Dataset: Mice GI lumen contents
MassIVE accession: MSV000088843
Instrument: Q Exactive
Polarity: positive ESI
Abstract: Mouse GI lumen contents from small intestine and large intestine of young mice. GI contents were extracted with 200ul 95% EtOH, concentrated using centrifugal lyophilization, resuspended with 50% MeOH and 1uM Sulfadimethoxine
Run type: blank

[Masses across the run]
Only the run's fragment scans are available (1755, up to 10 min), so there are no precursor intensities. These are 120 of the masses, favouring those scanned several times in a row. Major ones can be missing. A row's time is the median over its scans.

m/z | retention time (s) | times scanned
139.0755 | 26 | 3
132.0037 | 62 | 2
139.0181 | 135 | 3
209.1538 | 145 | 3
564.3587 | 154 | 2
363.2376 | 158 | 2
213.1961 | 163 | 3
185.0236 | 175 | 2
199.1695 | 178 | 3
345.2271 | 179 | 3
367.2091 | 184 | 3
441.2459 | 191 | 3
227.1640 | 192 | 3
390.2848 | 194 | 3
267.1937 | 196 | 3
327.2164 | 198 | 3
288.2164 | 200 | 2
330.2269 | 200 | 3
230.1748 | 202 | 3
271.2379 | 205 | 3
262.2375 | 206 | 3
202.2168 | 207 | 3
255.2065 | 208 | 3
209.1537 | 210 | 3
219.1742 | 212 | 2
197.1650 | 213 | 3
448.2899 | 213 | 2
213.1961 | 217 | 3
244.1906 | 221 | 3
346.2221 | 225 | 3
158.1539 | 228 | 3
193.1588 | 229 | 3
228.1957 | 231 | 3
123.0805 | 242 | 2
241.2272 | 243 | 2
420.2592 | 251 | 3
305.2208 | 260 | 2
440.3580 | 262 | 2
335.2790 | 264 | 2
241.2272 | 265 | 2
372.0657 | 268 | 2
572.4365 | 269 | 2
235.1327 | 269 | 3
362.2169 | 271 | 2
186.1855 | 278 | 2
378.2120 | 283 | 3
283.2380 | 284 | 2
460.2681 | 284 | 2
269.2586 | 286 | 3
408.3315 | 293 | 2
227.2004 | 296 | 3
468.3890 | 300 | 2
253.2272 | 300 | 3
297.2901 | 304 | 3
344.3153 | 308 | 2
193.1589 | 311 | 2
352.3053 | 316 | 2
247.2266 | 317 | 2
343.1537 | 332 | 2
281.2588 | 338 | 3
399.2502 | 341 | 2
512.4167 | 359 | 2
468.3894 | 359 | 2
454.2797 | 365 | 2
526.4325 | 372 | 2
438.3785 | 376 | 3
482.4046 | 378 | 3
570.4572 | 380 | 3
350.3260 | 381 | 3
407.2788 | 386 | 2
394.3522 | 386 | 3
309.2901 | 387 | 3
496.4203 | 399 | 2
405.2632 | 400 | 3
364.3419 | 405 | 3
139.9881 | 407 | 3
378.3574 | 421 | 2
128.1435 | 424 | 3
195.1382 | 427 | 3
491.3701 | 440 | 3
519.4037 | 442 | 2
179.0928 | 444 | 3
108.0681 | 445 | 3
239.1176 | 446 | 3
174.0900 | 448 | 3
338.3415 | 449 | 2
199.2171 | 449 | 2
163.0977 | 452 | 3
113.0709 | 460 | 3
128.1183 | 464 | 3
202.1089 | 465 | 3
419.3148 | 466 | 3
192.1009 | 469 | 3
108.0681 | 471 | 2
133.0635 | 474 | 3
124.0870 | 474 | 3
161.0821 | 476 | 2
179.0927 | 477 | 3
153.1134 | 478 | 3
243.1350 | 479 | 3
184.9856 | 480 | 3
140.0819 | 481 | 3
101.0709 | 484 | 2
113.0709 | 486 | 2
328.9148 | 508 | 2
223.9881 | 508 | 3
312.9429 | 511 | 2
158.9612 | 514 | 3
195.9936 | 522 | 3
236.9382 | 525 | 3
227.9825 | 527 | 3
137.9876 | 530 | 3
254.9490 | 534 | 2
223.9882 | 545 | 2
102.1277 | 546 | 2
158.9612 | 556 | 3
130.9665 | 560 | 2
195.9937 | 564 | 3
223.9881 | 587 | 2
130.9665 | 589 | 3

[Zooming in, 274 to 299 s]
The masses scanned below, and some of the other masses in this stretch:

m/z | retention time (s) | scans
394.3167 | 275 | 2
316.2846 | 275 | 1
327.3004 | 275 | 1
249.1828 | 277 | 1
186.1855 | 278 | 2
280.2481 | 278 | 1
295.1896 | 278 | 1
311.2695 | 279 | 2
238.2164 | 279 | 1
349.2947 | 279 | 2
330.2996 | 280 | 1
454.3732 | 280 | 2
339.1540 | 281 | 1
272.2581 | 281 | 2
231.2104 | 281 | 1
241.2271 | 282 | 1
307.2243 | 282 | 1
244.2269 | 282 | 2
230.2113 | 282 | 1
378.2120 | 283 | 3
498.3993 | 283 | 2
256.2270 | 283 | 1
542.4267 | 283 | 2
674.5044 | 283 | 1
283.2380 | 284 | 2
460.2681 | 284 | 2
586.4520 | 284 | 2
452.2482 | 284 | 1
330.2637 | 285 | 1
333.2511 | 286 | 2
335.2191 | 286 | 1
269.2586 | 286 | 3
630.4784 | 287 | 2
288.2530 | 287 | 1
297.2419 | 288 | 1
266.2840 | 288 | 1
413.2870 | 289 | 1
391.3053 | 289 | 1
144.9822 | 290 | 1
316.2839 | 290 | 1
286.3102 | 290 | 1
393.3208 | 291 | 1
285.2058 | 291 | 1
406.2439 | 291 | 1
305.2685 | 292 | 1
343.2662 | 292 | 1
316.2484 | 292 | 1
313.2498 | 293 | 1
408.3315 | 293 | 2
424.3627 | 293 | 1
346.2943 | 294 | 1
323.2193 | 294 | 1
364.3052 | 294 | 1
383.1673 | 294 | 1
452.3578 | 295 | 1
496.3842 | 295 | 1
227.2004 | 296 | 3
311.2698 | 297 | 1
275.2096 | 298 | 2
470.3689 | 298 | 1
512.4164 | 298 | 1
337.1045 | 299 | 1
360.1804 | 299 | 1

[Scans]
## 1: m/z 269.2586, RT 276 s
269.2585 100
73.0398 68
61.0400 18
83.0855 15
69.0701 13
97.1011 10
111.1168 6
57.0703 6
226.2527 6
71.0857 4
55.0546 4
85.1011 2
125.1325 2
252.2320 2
Likely formula C16H32N2O ([M+H]+, ion C16H33N2O+). Confidence 0.82.
Annotated peaks: 269.2585 precursor; 226.2527 C15H32N+ (HNCO lost); 111.1168 C8H15+; 97.1011 C7H13+; 83.0855 C6H11+; 73.0398 C2H5N2O+; 71.0857 C5H11+; 69.0701 C5H9+; 57.0703 C4H9+; 55.0546 C4H7+

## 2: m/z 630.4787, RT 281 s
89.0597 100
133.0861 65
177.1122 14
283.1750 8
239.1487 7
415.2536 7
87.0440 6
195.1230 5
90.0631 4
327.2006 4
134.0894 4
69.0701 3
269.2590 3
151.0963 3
Likely formula C31H64O11 ([M+NH4]+, ion C31H68NO11+). Confidence 0.82.
Annotated peaks: 415.2536 C18H39O10+; 327.2006 C14H31O8+; 283.1750 C12H27O7+; 239.1487 C10H23O6+; 195.1230 C8H19O5+; 177.1122 C8H17O4+; 133.0861 C6H13O3+; 89.0597 C4H9O2+; 87.0440 C4H7O2+
Chance of each structure for C31H64O11 [M+NH4]+: 0.35 CCCCCCCCCCCOCCOCCOCCOCCOCCOCCOCCOCCOCCOCCO; 0.07 CCCCCC(CCCCC)OCCOCCOCCOCCOCCOCCOCCOCCOCCOCCO; 0.58 none of these

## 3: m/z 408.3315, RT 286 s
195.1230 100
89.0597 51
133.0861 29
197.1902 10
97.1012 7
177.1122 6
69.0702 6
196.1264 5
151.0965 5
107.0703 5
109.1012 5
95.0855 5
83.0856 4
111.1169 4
Likely formula C21H42O6 ([M+NH4]+, ion C21H46NO6+). Confidence 0.94.
Annotated peaks: 197.1902 C13H25O+; 195.1230 C8H19O5+; 151.0965 C6H15O4+; 109.1012 C8H13+; 107.0703 C4H11O3+; 97.1012 C7H13+; 95.0855 C7H11+; 83.0856 C6H11+; 69.0702 C5H9+

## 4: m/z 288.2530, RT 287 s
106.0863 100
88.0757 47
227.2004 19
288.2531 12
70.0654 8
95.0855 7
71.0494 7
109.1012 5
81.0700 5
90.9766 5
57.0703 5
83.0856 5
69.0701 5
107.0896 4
[M+H]+ of Lauryl diethanolamide (C16H33NO3); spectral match. CCCCCCCCCCCC(=O)N(CCO)CCO Chain, branch and double-bond positions are not determined.
Annotated peaks: 288.2531 precursor; 227.2004 C14H27O2+ (C2H7NO lost); 109.1012 C8H13+; 106.0863 C4H12NO2+; 95.0855 C7H11+; 88.0757 C4H10NO+; 83.0856 C6H11+; 81.0700 C6H9+; 70.0654 C4H8N+; 57.0703 C4H9+

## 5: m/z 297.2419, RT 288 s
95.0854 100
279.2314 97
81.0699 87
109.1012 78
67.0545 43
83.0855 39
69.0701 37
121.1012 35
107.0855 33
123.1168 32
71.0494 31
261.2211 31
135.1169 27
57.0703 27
A weak lead: FA 18:1;O2, C18H34O4, [M+H-H2O]+. Confidence 0.55.
Annotated peaks: 279.2314 C18H31O2+ (H2O lost); 261.2211 C18H29O+ (2 H2O lost); 135.1169 C10H15+; 109.1012 C8H13+; 107.0855 C8H11+; 95.0854 C7H11+; 83.0855 C6H11+; 81.0699 C6H9+; 71.0494 C4H7O+; 69.0701 C5H9+; 67.0545 C5H7+; 57.0703 C4H9+

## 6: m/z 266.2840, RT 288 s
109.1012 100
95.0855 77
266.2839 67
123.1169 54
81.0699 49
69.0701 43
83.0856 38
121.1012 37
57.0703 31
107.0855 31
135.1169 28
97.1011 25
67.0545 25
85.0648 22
Likely formula C18H32 ([M+NH4]+, ion C18H36N+). Confidence 0.84.
Annotated peaks: 266.2839 precursor; 135.1169 C10H15+; 109.1012 C8H13+; 107.0855 C8H11+; 97.1011 C7H13+; 95.0855 C7H11+; 83.0856 C6H11+; 81.0699 C6H9+; 69.0701 C5H9+; 67.0545 C5H7+; 57.0703 C4H9+

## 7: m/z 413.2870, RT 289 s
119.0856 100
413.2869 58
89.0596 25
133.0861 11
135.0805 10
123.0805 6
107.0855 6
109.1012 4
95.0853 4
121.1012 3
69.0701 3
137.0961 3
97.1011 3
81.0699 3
Comes out with scan 3, and the two masses fit one molecule, C21H42O6, as [M+NH4]+ there and [M+Na]+ here. That would make the ion C21H42NaO6+.
Annotated peaks: 413.2869 precursor; 135.0805 C9H11O+; 123.0805 C8H11O+; 119.0856 C9H11+; 109.1012 C8H13+; 107.0855 C8H11+

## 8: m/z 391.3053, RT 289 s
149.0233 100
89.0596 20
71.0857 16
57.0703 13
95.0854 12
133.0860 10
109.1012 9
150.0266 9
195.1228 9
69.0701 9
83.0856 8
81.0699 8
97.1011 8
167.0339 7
Ion formula probably C21H43O6+. Another ion of the same compound would help confirm this.

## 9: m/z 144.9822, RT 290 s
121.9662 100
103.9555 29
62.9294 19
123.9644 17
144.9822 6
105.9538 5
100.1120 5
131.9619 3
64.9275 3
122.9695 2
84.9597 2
Reads as inorganic or metal-containing ion. Confidence 0.80.

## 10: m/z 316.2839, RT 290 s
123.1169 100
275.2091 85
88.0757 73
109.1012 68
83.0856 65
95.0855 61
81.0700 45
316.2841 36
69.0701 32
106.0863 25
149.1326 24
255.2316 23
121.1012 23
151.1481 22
Ion formula probably C18H38NO3+. Confidence 0.60.
Annotated peaks: 316.2841 precursor; 255.2316 C16H31O2+ (C2H7NO lost); 151.1481 C11H19+; 149.1326 C11H17+; 109.1012 C8H13+; 106.0863 C4H12NO2+; 95.0855 C7H11+; 88.0757 C4H10NO+; 83.0856 C6H11+; 81.0700 C6H9+; 69.0701 C5H9+

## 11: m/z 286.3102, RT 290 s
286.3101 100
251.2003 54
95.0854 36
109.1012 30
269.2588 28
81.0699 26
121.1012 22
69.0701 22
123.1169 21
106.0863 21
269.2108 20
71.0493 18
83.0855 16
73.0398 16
Low-mass fragments fit 83.0855 C6H11+, 81.0699 C6H9+, 73.0398 C2H5N2O+, 71.0493 C4H7O+, 69.0701 C5H9+.

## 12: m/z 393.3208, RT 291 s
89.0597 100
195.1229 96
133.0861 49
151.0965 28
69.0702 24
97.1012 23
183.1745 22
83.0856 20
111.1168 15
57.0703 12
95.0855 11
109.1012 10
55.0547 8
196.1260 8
Likely formula C21H44O6 ([M+H]+, ion C21H45O6+). Confidence 0.98.
Annotated peaks: 195.1229 C8H19O5+; 183.1745 C12H23O+; 151.0965 C6H15O4+; 111.1168 C8H15+; 109.1012 C8H13+; 97.1012 C7H13+; 95.0855 C7H11+; 83.0856 C6H11+; 69.0702 C5H9+; 57.0703 C4H9+; 55.0547 C4H7+

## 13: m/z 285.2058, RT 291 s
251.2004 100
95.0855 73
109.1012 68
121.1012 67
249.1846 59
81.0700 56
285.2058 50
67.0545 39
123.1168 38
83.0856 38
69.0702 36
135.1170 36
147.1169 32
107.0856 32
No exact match. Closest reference: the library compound, O=C(O)CCCCCCCCCCC(=O)CCCCC(=O)O ([M+H]+ 315.2166), shifted by -30.0106 (-CH2O). Ion C16H29O4+, neutral C16H28O4. The scaffold is a hypothesis.
Annotated peaks: 285.2058 precursor; 249.1846 C16H25O2+ (2 H2O lost); 147.1169 C11H15+; 135.1170 C10H15+; 109.1012 C8H13+; 107.0856 C8H11+; 95.0855 C7H11+; 83.0856 C6H11+; 81.0700 C6H9+; 69.0702 C5H9+; 67.0545 C5H7+

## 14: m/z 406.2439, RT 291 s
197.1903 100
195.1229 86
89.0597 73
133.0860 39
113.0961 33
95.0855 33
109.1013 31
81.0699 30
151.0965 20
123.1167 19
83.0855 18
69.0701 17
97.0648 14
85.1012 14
Likely formula C19H32O8 ([M+NH4]+, ion C19H36NO8+). Confidence 0.88.
Annotated peaks: 197.1903 C13H25O+; 195.1229 C8H19O5+; 151.0965 C6H15O4+; 133.0860 C6H13O3+; 113.0961 C7H13O+; 109.1013 C8H13+; 97.0648 C6H9O+; 95.0855 C7H11+; 89.0597 C4H9O2+; 85.1012 C6H13+; 83.0855 C6H11+; 81.0699 C6H9+; 69.0701 C5H9+

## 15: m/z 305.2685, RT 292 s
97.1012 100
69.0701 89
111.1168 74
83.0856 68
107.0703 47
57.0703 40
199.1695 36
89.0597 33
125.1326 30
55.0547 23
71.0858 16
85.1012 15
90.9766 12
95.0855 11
Likely formula C17H36O4 ([M+H]+, ion C17H37O4+). Confidence 0.97.
Annotated peaks: 125.1326 C9H17+; 111.1168 C8H15+; 107.0703 C4H11O3+; 97.1012 C7H13+; 95.0855 C7H11+; 85.1012 C6H13+; 83.0856 C6H11+; 71.0858 C5H11+; 69.0701 C5H9+; 57.0703 C4H9+; 55.0547 C4H7+

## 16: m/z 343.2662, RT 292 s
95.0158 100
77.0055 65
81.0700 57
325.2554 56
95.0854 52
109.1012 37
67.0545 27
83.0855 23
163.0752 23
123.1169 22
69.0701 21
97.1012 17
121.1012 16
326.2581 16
Ion formula probably C20H39O2S+. Confidence 0.62.
Annotated peaks: 325.2554 C20H37OS+ (H2O lost); 109.1012 C8H13+; 97.1012 C7H13+; 95.0854 C7H11+; 95.0158 C2H7O2S+; 83.0855 C6H11+; 81.0700 C6H9+; 77.0055 C2H5OS+; 69.0701 C5H9+; 67.0545 C5H7+
Chance of each structure for C20H38O2S [M+H]+: 0.16 CCCCCC=CCC=CCCCCCCCCS(=O)CCO (in silico); 0.84 none of these

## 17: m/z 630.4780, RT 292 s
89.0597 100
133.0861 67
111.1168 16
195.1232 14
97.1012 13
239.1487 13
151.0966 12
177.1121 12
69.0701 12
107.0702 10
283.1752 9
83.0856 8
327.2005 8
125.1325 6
Likely formula C31H64O11 ([M+NH4]+, ion C31H68NO11+). Confidence 0.78.
Annotated peaks: 327.2005 C14H31O8+; 283.1752 C12H27O7+; 239.1487 C10H23O6+; 195.1232 C8H19O5+; 177.1121 C8H17O4+; 151.0966 C6H15O4+; 133.0861 C6H13O3+; 125.1325 C9H17+; 111.1168 C8H15+; 107.0702 C4H11O3+; 97.1012 C7H13+; 89.0597 C4H9O2+; 83.0856 C6H11+; 69.0701 C5H9+
Chance of each structure for C31H64O11 [M+NH4]+: 0.35 CCCCCCCCCCCOCCOCCOCCOCCOCCOCCOCCOCCOCCOCCO; 0.07 CCCCCC(CCCCC)OCCOCCOCCOCCOCCOCCOCCOCCOCCOCCO; 0.58 none of these

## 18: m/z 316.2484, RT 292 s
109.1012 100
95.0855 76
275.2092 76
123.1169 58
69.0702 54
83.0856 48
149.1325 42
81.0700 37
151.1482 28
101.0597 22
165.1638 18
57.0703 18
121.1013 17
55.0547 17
Ion formula C17H34NO4+; adduct and structure open. Confidence 1.00.
Annotated peaks: 165.1638 C12H21+; 151.1482 C11H19+; 149.1325 C11H17+; 109.1012 C8H13+; 101.0597 C5H9O2+; 95.0855 C7H11+; 83.0856 C6H11+; 81.0700 C6H9+; 69.0702 C5H9+; 57.0703 C4H9+; 55.0547 C4H7+

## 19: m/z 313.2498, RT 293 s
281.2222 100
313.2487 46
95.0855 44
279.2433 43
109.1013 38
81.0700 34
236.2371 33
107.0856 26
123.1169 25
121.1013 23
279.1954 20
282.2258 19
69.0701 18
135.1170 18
Low-mass fragments fit 135.1170 C10H15+, 109.1013 C8H13+, 107.0856 C8H11+, 95.0855 C7H11+, 81.0700 C6H9+, 69.0701 C5H9+.

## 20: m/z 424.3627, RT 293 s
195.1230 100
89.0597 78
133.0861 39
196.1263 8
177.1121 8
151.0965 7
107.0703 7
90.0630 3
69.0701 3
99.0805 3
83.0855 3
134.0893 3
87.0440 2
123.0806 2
Likely formula C22H46O6 ([M+NH4]+, ion C22H50NO6+). Confidence 0.90.
Annotated peaks: 195.1230 C8H19O5+; 151.0965 C6H15O4+; 107.0703 C4H11O3+

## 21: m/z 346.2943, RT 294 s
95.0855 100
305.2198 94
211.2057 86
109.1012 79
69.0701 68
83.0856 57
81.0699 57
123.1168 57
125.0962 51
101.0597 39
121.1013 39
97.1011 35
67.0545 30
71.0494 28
Likely formula C19H36O4 ([M+NH4]+, ion C19H40NO4+). Confidence 0.92.
Annotated peaks: 211.2057 C14H27O+; 125.0962 C8H13O+; 109.1012 C8H13+; 101.0597 C5H9O2+; 97.1011 C7H13+; 95.0855 C7H11+; 83.0856 C6H11+; 81.0699 C6H9+; 71.0494 C4H7O+; 69.0701 C5H9+; 67.0545 C5H7+

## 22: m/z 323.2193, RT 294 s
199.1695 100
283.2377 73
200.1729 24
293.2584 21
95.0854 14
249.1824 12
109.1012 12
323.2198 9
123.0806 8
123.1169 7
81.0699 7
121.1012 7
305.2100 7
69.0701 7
Low-mass fragments fit 123.0806 C8H11O+, 109.1012 C8H13+, 95.0854 C7H11+, 81.0699 C6H9+, 69.0701 C5H9+.

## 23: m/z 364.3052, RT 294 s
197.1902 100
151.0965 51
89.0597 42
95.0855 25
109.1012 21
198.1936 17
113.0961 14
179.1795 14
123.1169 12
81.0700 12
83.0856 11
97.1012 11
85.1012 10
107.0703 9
Likely formula C19H38O5 ([M+NH4]+, ion C19H42NO5+). Confidence 0.83.
Annotated peaks: 197.1902 C13H25O+; 179.1795 C13H23+; 151.0965 C6H15O4+; 113.0961 C7H13O+; 109.1012 C8H13+; 107.0703 C4H11O3+; 97.1012 C7H13+; 95.0855 C7H11+; 85.1012 C6H13+; 83.0856 C6H11+; 81.0700 C6H9+

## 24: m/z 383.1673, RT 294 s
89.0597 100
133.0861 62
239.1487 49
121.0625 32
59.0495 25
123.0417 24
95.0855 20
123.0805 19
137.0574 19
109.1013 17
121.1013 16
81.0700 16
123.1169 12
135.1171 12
Likely formula C17H28O8 ([M+Na]+, ion C17H28NaO8+). Another ion of the same compound would help confirm this. Confidence 0.71.
Annotated peaks: 239.1487 C10H23O6+; 137.0574 C6H10NaO2+; 135.1171 C10H15+; 133.0861 C6H13O3+; 123.0805 C8H11O+; 123.0417 C5H8NaO2+; 121.0625 C6H10NaO+; 109.1013 C8H13+; 95.0855 C7H11+; 89.0597 C4H9O2+; 81.0700 C6H9+; 59.0495 C3H7O+

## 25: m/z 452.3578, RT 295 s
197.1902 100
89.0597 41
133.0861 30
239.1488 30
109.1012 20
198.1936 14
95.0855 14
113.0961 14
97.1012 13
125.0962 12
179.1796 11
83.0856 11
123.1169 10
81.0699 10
Likely formula C23H46O7 ([M+NH4]+, ion C23H50NO7+). Confidence 0.91.
Annotated peaks: 239.1488 C10H23O6+; 197.1902 C13H25O+; 179.1796 C13H23+; 133.0861 C6H13O3+; 125.0962 C8H13O+; 113.0961 C7H13O+; 109.1012 C8H13+; 97.1012 C7H13+; 95.0855 C7H11+; 89.0597 C4H9O2+; 83.0856 C6H11+; 81.0699 C6H9+

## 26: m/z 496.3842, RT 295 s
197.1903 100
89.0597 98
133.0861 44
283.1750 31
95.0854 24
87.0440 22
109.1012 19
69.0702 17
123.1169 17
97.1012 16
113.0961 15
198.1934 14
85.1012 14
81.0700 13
Likely formula C25H50O8 ([M+NH4]+, ion C25H54NO8+). Confidence 0.83.
Annotated peaks: 283.1750 C12H27O7+; 197.1903 C13H25O+; 133.0861 C6H13O3+; 113.0961 C7H13O+; 109.1012 C8H13+; 97.1012 C7H13+; 95.0854 C7H11+; 89.0597 C4H9O2+; 87.0440 C4H7O2+; 85.1012 C6H13+; 81.0700 C6H9+; 69.0702 C5H9+

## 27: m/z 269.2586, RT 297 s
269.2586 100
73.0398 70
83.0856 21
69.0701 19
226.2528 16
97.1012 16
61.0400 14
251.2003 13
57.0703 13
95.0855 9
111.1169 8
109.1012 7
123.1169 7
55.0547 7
Ion formula C16H33N2O+; adduct and structure open. Confidence 0.97.
Annotated peaks: 269.2586 precursor; 226.2528 C15H32N+ (HNCO lost); 111.1169 C8H15+; 109.1012 C8H13+; 97.1012 C7H13+; 95.0855 C7H11+; 83.0856 C6H11+; 73.0398 C2H5N2O+; 69.0701 C5H9+; 57.0703 C4H9+; 55.0547 C4H7+

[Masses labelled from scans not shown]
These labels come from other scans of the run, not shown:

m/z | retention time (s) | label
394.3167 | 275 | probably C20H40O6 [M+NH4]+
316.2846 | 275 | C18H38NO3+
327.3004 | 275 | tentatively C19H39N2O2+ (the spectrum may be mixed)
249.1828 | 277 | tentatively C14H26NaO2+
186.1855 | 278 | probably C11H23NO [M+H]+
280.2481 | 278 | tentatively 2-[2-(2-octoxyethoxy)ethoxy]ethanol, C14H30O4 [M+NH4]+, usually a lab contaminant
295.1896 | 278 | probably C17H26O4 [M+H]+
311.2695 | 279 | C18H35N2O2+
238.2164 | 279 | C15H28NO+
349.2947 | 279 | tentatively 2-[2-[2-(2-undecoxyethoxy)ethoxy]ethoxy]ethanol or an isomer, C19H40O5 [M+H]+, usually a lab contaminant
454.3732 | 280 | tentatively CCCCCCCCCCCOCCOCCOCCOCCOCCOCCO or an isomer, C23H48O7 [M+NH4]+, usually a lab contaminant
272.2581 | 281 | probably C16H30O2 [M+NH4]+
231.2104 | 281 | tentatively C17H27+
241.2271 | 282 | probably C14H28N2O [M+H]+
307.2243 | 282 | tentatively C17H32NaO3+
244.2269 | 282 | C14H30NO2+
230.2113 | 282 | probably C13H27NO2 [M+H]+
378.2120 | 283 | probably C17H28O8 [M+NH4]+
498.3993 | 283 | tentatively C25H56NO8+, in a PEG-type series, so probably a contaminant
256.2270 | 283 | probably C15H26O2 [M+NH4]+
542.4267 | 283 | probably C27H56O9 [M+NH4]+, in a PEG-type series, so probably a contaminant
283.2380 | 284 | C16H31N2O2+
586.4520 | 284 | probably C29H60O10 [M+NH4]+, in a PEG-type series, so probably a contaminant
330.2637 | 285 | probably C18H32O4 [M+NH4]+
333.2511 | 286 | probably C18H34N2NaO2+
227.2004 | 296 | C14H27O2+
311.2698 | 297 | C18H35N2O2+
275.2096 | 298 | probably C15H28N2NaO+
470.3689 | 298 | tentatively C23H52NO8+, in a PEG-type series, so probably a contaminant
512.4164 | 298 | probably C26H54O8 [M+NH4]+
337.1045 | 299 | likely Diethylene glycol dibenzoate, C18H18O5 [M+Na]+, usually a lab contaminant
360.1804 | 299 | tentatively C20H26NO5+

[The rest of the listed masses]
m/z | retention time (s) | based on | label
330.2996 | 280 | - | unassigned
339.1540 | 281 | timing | probably [M+2Na-H]+ of the molecule that gives 295.1896 (C17H26O4)
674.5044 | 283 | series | probably a PEG-type polymer or detergent, one of a series with steps of C2H4O
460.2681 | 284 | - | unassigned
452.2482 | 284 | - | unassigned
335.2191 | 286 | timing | probably [M+Na]+ of the molecule that gives 330.2637 (C18H32O4)
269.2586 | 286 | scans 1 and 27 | probably C16H32N2O [M+H]+
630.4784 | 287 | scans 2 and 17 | probably C31H64O11 [M+NH4]+, in a PEG-type series, so probably a contaminant
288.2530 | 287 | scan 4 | putatively Lauryl diethanolamide or an isomer, C16H33NO3 [M+H]+, usually a lab contaminant
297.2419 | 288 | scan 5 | tentatively FA 18:1;O2, C18H34O4 [M+H-H2O]+
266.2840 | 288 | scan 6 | probably C18H32 [M+NH4]+
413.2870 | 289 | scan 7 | probably C21H42O6 [M+Na]+
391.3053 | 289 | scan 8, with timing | probably [M+H]+ of the molecule that gives 413.2870 (C21H42O6)
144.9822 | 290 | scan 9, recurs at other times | probably an inorganic or metal-containing ion (perhaps background, or a peak's tail)
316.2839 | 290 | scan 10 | tentatively C18H38NO3+
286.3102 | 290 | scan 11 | unassigned
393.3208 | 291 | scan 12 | probably C21H44O6 [M+H]+
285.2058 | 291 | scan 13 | probably C16H28O4 [M+H]+
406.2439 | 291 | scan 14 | probably C19H32O8 [M+NH4]+
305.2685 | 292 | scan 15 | probably C17H36O4 [M+H]+
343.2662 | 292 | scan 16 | tentatively C20H39O2S+
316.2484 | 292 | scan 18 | C17H34NO4+
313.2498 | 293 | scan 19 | unassigned
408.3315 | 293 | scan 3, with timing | probably [M+NH4]+ of the molecule that gives 413.2870 (C21H42O6)
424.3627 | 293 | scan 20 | probably C22H46O6 [M+NH4]+
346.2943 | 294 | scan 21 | probably C19H36O4 [M+NH4]+
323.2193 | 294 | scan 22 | unassigned
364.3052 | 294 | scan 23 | probably C19H38O5 [M+NH4]+
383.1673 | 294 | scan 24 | probably C17H28O8 [M+Na]+
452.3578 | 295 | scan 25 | probably C23H46O7 [M+NH4]+
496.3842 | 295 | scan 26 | probably C25H50O8 [M+NH4]+

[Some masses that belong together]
- At 278 s, 2 masses probably come from one molecule, C17H26O4: 295.1896 [M+H]+ and 339.1540 [M+2Na-H]+.
- At 285 s, 2 masses probably come from one molecule, C18H32O4: 330.2637 [M+NH4]+ and 335.2191 [M+Na]+.
- At 289 s, 3 masses probably come from one molecule, C21H42O6: 413.2870 [M+Na]+, 391.3053 [M+H]+ and 408.3315 [M+NH4]+.